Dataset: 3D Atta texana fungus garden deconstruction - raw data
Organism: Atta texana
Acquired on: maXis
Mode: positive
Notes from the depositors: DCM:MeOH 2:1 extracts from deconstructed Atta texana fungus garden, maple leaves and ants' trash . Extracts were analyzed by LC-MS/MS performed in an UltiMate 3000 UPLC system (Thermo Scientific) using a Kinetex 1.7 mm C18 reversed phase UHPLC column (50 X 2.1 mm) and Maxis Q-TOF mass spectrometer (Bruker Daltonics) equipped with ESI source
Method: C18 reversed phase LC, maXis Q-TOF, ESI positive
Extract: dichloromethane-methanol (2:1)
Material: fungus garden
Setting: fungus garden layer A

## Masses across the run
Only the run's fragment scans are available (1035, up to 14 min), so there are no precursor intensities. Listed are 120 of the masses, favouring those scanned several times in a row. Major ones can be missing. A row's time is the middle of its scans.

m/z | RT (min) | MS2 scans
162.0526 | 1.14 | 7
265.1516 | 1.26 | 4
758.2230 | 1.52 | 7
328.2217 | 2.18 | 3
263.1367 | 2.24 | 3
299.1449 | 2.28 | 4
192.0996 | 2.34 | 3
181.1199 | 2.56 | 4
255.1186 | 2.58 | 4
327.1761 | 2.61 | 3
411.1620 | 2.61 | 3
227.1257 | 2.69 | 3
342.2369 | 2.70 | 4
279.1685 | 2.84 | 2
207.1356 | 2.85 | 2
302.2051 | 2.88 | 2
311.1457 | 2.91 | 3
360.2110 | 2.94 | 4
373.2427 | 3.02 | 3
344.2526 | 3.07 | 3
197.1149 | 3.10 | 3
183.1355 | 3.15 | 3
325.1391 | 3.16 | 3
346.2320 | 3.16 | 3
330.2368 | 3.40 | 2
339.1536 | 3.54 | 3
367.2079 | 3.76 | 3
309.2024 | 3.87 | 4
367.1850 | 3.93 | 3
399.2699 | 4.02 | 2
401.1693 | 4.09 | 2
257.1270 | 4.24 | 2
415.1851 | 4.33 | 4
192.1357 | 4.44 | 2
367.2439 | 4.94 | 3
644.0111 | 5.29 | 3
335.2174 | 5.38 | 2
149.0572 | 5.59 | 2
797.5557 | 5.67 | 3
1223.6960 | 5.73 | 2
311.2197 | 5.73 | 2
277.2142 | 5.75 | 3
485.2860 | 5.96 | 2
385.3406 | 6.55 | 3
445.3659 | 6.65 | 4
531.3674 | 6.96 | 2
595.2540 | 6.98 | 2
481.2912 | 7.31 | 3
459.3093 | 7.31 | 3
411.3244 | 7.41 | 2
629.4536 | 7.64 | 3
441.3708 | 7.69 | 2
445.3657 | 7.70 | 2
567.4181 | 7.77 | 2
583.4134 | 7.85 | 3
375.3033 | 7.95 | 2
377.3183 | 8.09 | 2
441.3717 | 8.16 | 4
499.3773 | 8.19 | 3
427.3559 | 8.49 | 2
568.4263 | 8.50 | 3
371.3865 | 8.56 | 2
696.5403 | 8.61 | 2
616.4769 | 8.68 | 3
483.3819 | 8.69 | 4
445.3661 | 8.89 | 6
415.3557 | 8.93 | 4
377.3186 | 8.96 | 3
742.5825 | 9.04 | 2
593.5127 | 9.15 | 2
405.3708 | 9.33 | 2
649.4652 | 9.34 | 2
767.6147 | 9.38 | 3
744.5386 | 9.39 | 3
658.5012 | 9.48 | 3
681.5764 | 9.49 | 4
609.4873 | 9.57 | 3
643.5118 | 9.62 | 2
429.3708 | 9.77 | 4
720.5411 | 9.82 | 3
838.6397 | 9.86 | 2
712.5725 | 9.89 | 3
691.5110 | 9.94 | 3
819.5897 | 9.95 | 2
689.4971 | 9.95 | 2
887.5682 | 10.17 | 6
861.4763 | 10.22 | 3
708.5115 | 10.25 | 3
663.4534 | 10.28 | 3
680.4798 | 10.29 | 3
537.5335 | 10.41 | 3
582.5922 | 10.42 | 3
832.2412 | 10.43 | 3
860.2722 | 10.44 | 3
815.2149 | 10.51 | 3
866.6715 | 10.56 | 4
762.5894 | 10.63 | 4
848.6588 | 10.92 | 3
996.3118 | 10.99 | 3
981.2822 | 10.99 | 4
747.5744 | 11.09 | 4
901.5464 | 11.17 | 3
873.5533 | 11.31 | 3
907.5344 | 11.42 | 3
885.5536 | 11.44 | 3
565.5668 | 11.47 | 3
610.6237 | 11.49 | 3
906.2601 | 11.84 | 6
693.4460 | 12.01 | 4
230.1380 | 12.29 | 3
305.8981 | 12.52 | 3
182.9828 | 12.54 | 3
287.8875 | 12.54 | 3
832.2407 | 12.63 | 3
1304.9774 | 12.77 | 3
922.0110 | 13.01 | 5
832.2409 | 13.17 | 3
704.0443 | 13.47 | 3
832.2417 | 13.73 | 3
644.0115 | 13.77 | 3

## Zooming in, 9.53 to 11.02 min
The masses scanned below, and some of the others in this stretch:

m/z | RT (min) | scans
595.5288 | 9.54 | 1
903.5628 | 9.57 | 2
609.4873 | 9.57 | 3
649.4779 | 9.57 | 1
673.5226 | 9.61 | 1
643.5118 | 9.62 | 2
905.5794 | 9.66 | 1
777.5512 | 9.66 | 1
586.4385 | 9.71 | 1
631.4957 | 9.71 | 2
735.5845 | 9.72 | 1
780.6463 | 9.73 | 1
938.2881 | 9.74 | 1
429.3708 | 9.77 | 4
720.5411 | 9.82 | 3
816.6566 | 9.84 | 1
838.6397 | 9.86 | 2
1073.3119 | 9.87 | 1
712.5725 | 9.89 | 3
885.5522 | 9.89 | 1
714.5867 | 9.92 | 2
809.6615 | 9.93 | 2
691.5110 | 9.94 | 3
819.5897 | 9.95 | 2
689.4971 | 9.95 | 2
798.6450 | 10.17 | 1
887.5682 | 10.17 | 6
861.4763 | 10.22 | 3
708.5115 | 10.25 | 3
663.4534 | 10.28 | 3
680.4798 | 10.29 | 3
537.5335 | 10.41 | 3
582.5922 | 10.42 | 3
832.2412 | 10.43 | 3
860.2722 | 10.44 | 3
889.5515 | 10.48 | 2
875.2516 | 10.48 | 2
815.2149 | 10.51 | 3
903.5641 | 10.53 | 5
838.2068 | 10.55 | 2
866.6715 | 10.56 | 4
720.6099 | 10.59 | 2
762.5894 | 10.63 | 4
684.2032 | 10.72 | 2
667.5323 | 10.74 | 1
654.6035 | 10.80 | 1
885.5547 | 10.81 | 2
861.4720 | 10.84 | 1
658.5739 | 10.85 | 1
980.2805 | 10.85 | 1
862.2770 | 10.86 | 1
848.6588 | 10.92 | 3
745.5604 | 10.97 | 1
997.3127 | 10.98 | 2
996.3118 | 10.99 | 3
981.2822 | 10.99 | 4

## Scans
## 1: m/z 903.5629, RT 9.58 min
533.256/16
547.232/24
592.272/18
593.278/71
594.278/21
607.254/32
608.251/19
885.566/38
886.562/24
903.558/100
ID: Best ion formula, uncertain: C55H75N4O7+.
Ranked candidates for C55H74N4O7 [M+H]+: C=Cc1c(C)c2cc3nc(c4c5nc(cc6[nH]c(cc1[nH]2)c(C)c6CC)C(C)=C5C(=O)OC4(O)C(=O)OC)C(CCC(=O)OCC=C(C)CCCC(C)CCCC(C)CCCC(C)C)C3C, p=0.05; C=CC1=C(C)C2=NC1=CC1=NC(=CC3=C(C)C4=C(O)C(O)(C(=O)OC)C(=C5NC(=C2)C(C)C5CCC(=O)OCC=C(C)CCCC(C)CCCC(C)CC(O)CC(C)C)C4=N3)C(CC)=C1C, p=0.05; C=Cc1c(C)c2cc3nc(c4c5[nH]c(cc6nc(cc1[nH]2)C(C)=C6CC)c(C)c5C(=O)C4C(=O)OC)C(CCC(=O)OCC=C(C)CCCC(C)CCC(O)C(C)C(O)CCC(C)C)C3C (in silico), p=0.04; something else, p=0.86
Annotated peaks: 533.256 = C33H33N4O3+; 547.232 = C33H31N4O4+; 593.278 = C35H37N4O5+; 607.254 = C35H35N4O6+; 608.251 = C36H36N2O7+•; 886.562 = C55H74N4O6+•; 903.558 = C55H75N4O7+ precursor

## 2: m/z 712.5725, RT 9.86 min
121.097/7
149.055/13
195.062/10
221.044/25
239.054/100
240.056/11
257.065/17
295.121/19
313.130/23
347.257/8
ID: Low-mass fragments fit 121.097 C4H13N2O2+.

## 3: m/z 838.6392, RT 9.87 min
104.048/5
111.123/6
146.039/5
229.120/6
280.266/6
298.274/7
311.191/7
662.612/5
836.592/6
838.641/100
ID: Ion formula C46H89NNaO10+; adduct and structure open. This ion alone may not settle the call.

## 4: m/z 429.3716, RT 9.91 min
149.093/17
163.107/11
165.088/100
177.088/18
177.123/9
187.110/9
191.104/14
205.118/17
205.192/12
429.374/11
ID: Ion formula C29H49O2+; adduct and structure open. Much of the strong signal is not assigned to this ion.

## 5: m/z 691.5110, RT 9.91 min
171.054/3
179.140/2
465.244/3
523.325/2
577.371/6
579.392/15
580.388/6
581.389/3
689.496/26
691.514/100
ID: Best ion formula, uncertain: C39H72NaO8+.

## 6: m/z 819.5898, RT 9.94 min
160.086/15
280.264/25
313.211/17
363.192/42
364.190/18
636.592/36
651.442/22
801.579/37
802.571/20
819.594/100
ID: Neutral losses: H2O to 801.579. Low-mass fragments fit 160.086 C9H10N3+.

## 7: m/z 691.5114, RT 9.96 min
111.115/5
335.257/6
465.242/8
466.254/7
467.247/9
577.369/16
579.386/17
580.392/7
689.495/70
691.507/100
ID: Tentative formulas, best first: C39H72NaO8+, score 0.17.

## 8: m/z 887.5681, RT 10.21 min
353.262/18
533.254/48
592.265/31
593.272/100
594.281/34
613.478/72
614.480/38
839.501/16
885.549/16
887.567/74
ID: C55H75N4O6+; most likely C55H74N4O6 as [M+H]+. No structure assigned. Class: Tetrapyrroles and derivatives. A better scan would help confirm this.
Annotated peaks: 533.254 = C33H33N4O3+; 592.265 = C35H36N4O5+•; 593.272 = C35H37N4O5+; 594.281 = C35H38N4O5+•; 613.478 = C46H61+; 887.567 = C55H75N4O6+ precursor

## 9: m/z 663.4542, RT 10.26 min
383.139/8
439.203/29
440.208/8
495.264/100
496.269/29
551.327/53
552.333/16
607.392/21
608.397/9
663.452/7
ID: [M+H]+ of Tris(2,4-di-tert-butylphenyl)phosphate (C42H63O4P); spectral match. CC(C)(C)c1cc(C(C)(C)C)ccc1OP(=O)(Oc1ccc(C(C)(C)C)cc1C(C)(C)C)Oc1ccc(C(C)(C)C)cc1C(C)(C)C.
Annotated peaks: 383.139 = C22H24O4P+; 439.203 = C26H32O4P+; 495.264 = C30H40O4P+; 551.327 = C34H48O4P+; 607.392 = C38H56O4P+ (loss of C4H8); 663.452 = C42H64O4P+ precursor

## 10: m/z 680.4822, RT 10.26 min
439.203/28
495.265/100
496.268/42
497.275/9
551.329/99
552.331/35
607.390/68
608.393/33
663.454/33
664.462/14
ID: Comes out with scan 9, and the two masses fit one molecule, C42H63O4P, as [M+H]+ there and [M+NH4]+ here. Likely Tris(2,4-di-tert-butylphenyl)phosphate, CC(C)(C)c1ccc(OP(=O)(Oc2ccc(C(C)(C)C)cc2C(C)(C)C)Oc2ccc(C(C)(C)C)cc2C(C)(C)C)c(C(C)(C)C)c1 (C42H63O4P, [M+NH4]+).
Ranked candidates for C42H63O4P [M+NH4]+: Tris(2,4-di-tert-butylphenyl)phosphate, CC(C)(C)c1ccc(OP(=O)(Oc2ccc(C(C)(C)C)cc2C(C)(C)C)Oc2ccc(C(C)(C)C)cc2C(C)(C)C)c(C(C)(C)C)c1, p=0.80; something else, p=0.20
Annotated peaks: 439.203 = C26H32O4P+; 495.265 = C30H40O4P+; 551.329 = C34H48O4P+; 607.390 = C38H56O4P+ (loss of C4H11N); 663.454 = C42H64O4P+ (loss of NH3); 664.462 = C42H65O4P+•

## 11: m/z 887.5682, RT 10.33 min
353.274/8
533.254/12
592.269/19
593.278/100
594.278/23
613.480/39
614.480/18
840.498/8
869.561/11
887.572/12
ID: Best ion formula, uncertain: C55H75N4O6+.
Annotated peaks: 353.274 = C15H37N4O5+; 533.254 = C33H33N4O3+; 592.269 = C37H38NO6+; 593.278 = C35H37N4O5+; 613.480 = C39H65O5+; 869.561 = C55H73N4O5+ (loss of H2O); 887.572 = C55H75N4O6+ precursor

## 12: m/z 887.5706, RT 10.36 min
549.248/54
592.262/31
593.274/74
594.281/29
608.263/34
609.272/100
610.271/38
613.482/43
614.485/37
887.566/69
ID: Best ion formula, uncertain: C55H75N4O6+. A better scan would help confirm this.
Annotated peaks: 549.248 = C33H33N4O4+; 593.274 = C35H37N4O5+; 608.263 = C35H36N4O6+•; 609.272 = C35H37N4O6+; 614.485 = C46H62+•; 887.566 = C55H75N4O6+ precursor

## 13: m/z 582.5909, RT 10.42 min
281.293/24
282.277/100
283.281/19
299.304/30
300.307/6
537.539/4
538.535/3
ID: Best ion formula, uncertain: C36H76N3O2+. A better scan would help confirm this.

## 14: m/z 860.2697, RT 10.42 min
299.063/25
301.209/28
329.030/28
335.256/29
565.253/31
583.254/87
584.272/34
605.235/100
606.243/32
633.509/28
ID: No confident match or formula.

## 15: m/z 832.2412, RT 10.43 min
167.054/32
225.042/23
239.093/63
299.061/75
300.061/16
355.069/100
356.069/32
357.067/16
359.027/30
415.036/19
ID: Likely siloxane background ion.

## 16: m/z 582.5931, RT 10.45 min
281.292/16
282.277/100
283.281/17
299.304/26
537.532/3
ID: [M+NH4]+ of C36H72N2O2; probably N-[2-(hexadecanoylamino)ethyl]octadecanamide, CCCCCCCCCCCCCCCCCC(=O)NCCNC(=O)CCCCCCCCCCCCCCC or a near isomer.
Annotated peaks: 282.277 = C18H36NO+

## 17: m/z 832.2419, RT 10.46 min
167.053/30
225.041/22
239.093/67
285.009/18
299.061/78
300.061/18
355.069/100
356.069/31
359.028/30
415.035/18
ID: Likely siloxane background ion.

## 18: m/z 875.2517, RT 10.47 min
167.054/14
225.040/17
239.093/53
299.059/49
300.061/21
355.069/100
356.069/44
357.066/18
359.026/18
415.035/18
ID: Likely siloxane background ion.

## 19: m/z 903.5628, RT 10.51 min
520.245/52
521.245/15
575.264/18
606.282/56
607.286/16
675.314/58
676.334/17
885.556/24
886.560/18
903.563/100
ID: C55H75N4O7+; most likely C55H74N4O7 as [M+H]+. No structure assigned.
Annotated peaks: 521.245 = C33H33N2O4+; 575.264 = C35H35N4O4+; 606.282 = C38H40NO6+; 675.314 = C40H43N4O6+; 885.556 = C55H73N4O6+ (loss of H2O); 886.560 = C55H74N4O6+•; 903.563 = C55H75N4O7+ precursor

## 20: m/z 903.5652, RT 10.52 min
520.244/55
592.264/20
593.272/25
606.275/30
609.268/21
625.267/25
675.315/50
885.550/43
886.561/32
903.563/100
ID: C55H75N4O7+; most likely C55H74N4O7 as [M+H]+. No structure assigned. Class: Tetrapyrroles and derivatives.
Annotated peaks: 520.244 = C29H34N3O6+; 606.275 = C37H38N2O6+•; 609.268 = C35H37N4O6+; 625.267 = C35H37N4O7+; 675.315 = C40H43N4O6+; 885.550 = C55H73N4O6+ (loss of H2O); 886.561 = C55H74N4O6+•; 903.563 = C55H75N4O7+ precursor

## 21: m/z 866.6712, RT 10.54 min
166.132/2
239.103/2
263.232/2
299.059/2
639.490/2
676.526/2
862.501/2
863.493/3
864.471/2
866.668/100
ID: Best ion formula, uncertain: C48H93NNaO10+. This ion alone may not settle the call.

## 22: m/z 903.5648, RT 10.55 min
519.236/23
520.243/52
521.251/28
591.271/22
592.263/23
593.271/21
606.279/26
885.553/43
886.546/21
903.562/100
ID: C55H75N4O7+; most likely C55H74N4O7 as [M+H]+. No structure assigned. A better scan would help confirm this.
Annotated peaks: 520.243 = C29H34N3O6+; 521.251 = C31H37O7+; 591.271 = C38H39O6+; 885.553 = C55H73N4O6+ (loss of H2O); 903.562 = C55H75N4O7+ precursor

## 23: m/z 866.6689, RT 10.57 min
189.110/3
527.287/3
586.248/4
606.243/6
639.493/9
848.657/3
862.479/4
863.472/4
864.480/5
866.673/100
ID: Ion formula C48H93NNaO10+; adduct and structure open. This ion alone may not settle the call.

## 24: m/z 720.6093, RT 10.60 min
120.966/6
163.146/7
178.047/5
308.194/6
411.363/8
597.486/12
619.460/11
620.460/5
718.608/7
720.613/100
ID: Best ion formula, uncertain: C44H82NO6+. A better scan would help confirm this.

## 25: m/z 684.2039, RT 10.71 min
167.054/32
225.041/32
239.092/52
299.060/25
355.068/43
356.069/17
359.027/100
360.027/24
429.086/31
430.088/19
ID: Likely siloxane background ion.

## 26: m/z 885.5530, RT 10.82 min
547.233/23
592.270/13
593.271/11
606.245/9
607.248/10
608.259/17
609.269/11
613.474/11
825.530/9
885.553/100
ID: Best ion formula, uncertain: C55H73N4O6+. Class: Tetrapyrroles and derivatives.
Ranked candidates for C55H72N4O6 [M+H]+: Pheophytin-b, C=Cc1c(C)c2cc3nc(c4c5[nH]c(cc6nc(cc1[nH]2)C(C=O)=C6CC)c(C)c5C(=O)C4C(=O)OC)C(CCC(=O)OCC=C(C)CCCC(C)CCCC(C)CCCC(C)C)C3C, p=0.16; C=CC1=C(C)C2=NC1=CC1=NC(=C(CC)C1=CO)C=c1[nH]c3c(c1C)C(=O)C(C(=O)OC)C=3C1=NC(=C2)C(C)C1CCC(=O)OCC=C(C)CCCC(C)CCCC(C)CCCC(C)C, p=0.06; C=CC1=C(CO)c2cc3[nH]c(cc4nc(c5c6[nH]c(cc1n2)c(C)c6C(O)=C5C(=O)OC)C(CCC(=O)OCC=C(C)CCCC(C)CCCC(C)CCCC(C)C)C4C)c(C)c3C=C, p=0.05; CCC1=C(C)c2cc3[nH]c(cc4nc(c5c6[nH]c(cc1n2)c(C)c6C(O)=C5C(=O)OC)C(CCC(=O)OCC=C(C)CCCC(C)CCCC(C)CCCC(C)C)=C4C)c(C)c3C(C)=O, p=0.04; C=CC1=C(C)c2cc3[nH]c(c4c5nc(cc6[nH]c(cc1n2)c(C=O)c6CC)C(C)=C5C(=O)C4C(=O)OC)C(CCC(=O)OCC=C(C)CCCC(C)CCCC(C)CCCC(C)C)C3C, p=0.04; something else, p=0.65
Annotated peaks: 547.233 = C33H31N4O4+; 592.270 = C37H38NO6+; 606.245 = C35H34N4O6+•; 608.259 = C35H36N4O6+•; 609.269 = C35H37N4O6+; 825.530 = C53H69N4O4+ (loss of C2H4O2); 885.553 = C55H73N4O6+ precursor

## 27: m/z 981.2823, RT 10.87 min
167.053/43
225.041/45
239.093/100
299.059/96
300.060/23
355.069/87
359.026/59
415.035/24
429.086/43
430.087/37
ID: Likely siloxane background ion.

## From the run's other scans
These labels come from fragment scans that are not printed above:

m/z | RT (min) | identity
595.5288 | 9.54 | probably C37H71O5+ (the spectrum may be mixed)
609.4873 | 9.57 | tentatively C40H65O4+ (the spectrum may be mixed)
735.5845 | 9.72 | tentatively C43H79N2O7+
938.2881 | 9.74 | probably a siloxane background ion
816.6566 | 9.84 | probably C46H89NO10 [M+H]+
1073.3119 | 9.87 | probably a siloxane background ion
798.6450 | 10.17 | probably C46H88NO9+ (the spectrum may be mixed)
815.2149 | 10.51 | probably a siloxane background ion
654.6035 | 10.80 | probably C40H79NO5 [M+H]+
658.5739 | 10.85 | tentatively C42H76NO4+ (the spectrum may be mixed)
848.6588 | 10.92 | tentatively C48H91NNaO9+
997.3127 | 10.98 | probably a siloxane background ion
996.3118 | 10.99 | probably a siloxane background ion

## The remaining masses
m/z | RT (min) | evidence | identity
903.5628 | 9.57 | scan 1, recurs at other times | tentatively C55H75N4O7+ (perhaps background, or a peak's tail)
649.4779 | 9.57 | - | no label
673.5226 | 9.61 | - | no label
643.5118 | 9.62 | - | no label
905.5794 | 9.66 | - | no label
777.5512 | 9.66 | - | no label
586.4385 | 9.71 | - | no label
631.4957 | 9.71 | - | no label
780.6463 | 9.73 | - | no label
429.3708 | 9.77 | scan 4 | probably C29H49O2+ (the spectrum may be mixed)
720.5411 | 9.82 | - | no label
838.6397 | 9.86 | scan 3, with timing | probably [M+Na]+ of the molecule that gives 816.6566 (C46H89NO10)
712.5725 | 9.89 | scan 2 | no label
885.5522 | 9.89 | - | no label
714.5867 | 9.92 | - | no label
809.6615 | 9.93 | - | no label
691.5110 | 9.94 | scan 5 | tentatively C39H72NaO8+
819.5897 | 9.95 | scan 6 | no label
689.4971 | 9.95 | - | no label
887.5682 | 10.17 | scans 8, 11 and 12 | probably C55H74N4O6 [M+H]+
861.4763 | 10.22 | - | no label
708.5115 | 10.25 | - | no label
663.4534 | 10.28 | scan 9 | putatively Tris(2,4-di-tert-butylphenyl)phosphate, C42H63O4P [M+H]+, usually a lab contaminant
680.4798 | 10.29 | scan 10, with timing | probably [M+NH4]+ of the molecule that gives 663.4534 (putatively Tris(2,4-di-tert-butylphenyl)phosphate), usually a lab contaminant
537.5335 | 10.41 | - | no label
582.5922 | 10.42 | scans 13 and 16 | likely N-[2-(hexadecanoylamino)ethyl]octadecanamide or an isomer, C36H72N2O2 [M+NH4]+, usually a lab contaminant
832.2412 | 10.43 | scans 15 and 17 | probably a siloxane background ion
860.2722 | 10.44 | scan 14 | no label
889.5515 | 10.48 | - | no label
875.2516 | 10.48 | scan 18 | probably a siloxane background ion
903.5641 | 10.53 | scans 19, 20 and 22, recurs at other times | probably C55H74N4O7 [M+H]+ (perhaps background, or a peak's tail)
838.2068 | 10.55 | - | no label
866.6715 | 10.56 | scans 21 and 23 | tentatively C48H93NNaO10+
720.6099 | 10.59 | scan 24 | tentatively C44H82NO6+
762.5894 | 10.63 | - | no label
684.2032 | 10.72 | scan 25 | probably a siloxane background ion
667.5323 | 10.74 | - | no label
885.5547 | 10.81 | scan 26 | tentatively C55H73N4O6+
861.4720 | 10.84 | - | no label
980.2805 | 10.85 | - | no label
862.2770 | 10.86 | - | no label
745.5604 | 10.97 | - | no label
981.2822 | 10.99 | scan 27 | probably a siloxane background ion

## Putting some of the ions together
- At 9.84 min, 2 masses probably come from one molecule, C46H89NO10: 816.6566 [M+H]+ and 838.6397 [M+Na]+.
- At 10.28 min, 2 masses probably come from one molecule, putatively Tris(2,4-di-tert-butylphenyl)phosphate (C42H63O4P), usually a lab contaminant: 663.4534 [M+H]+ and 680.4798 [M+NH4]+.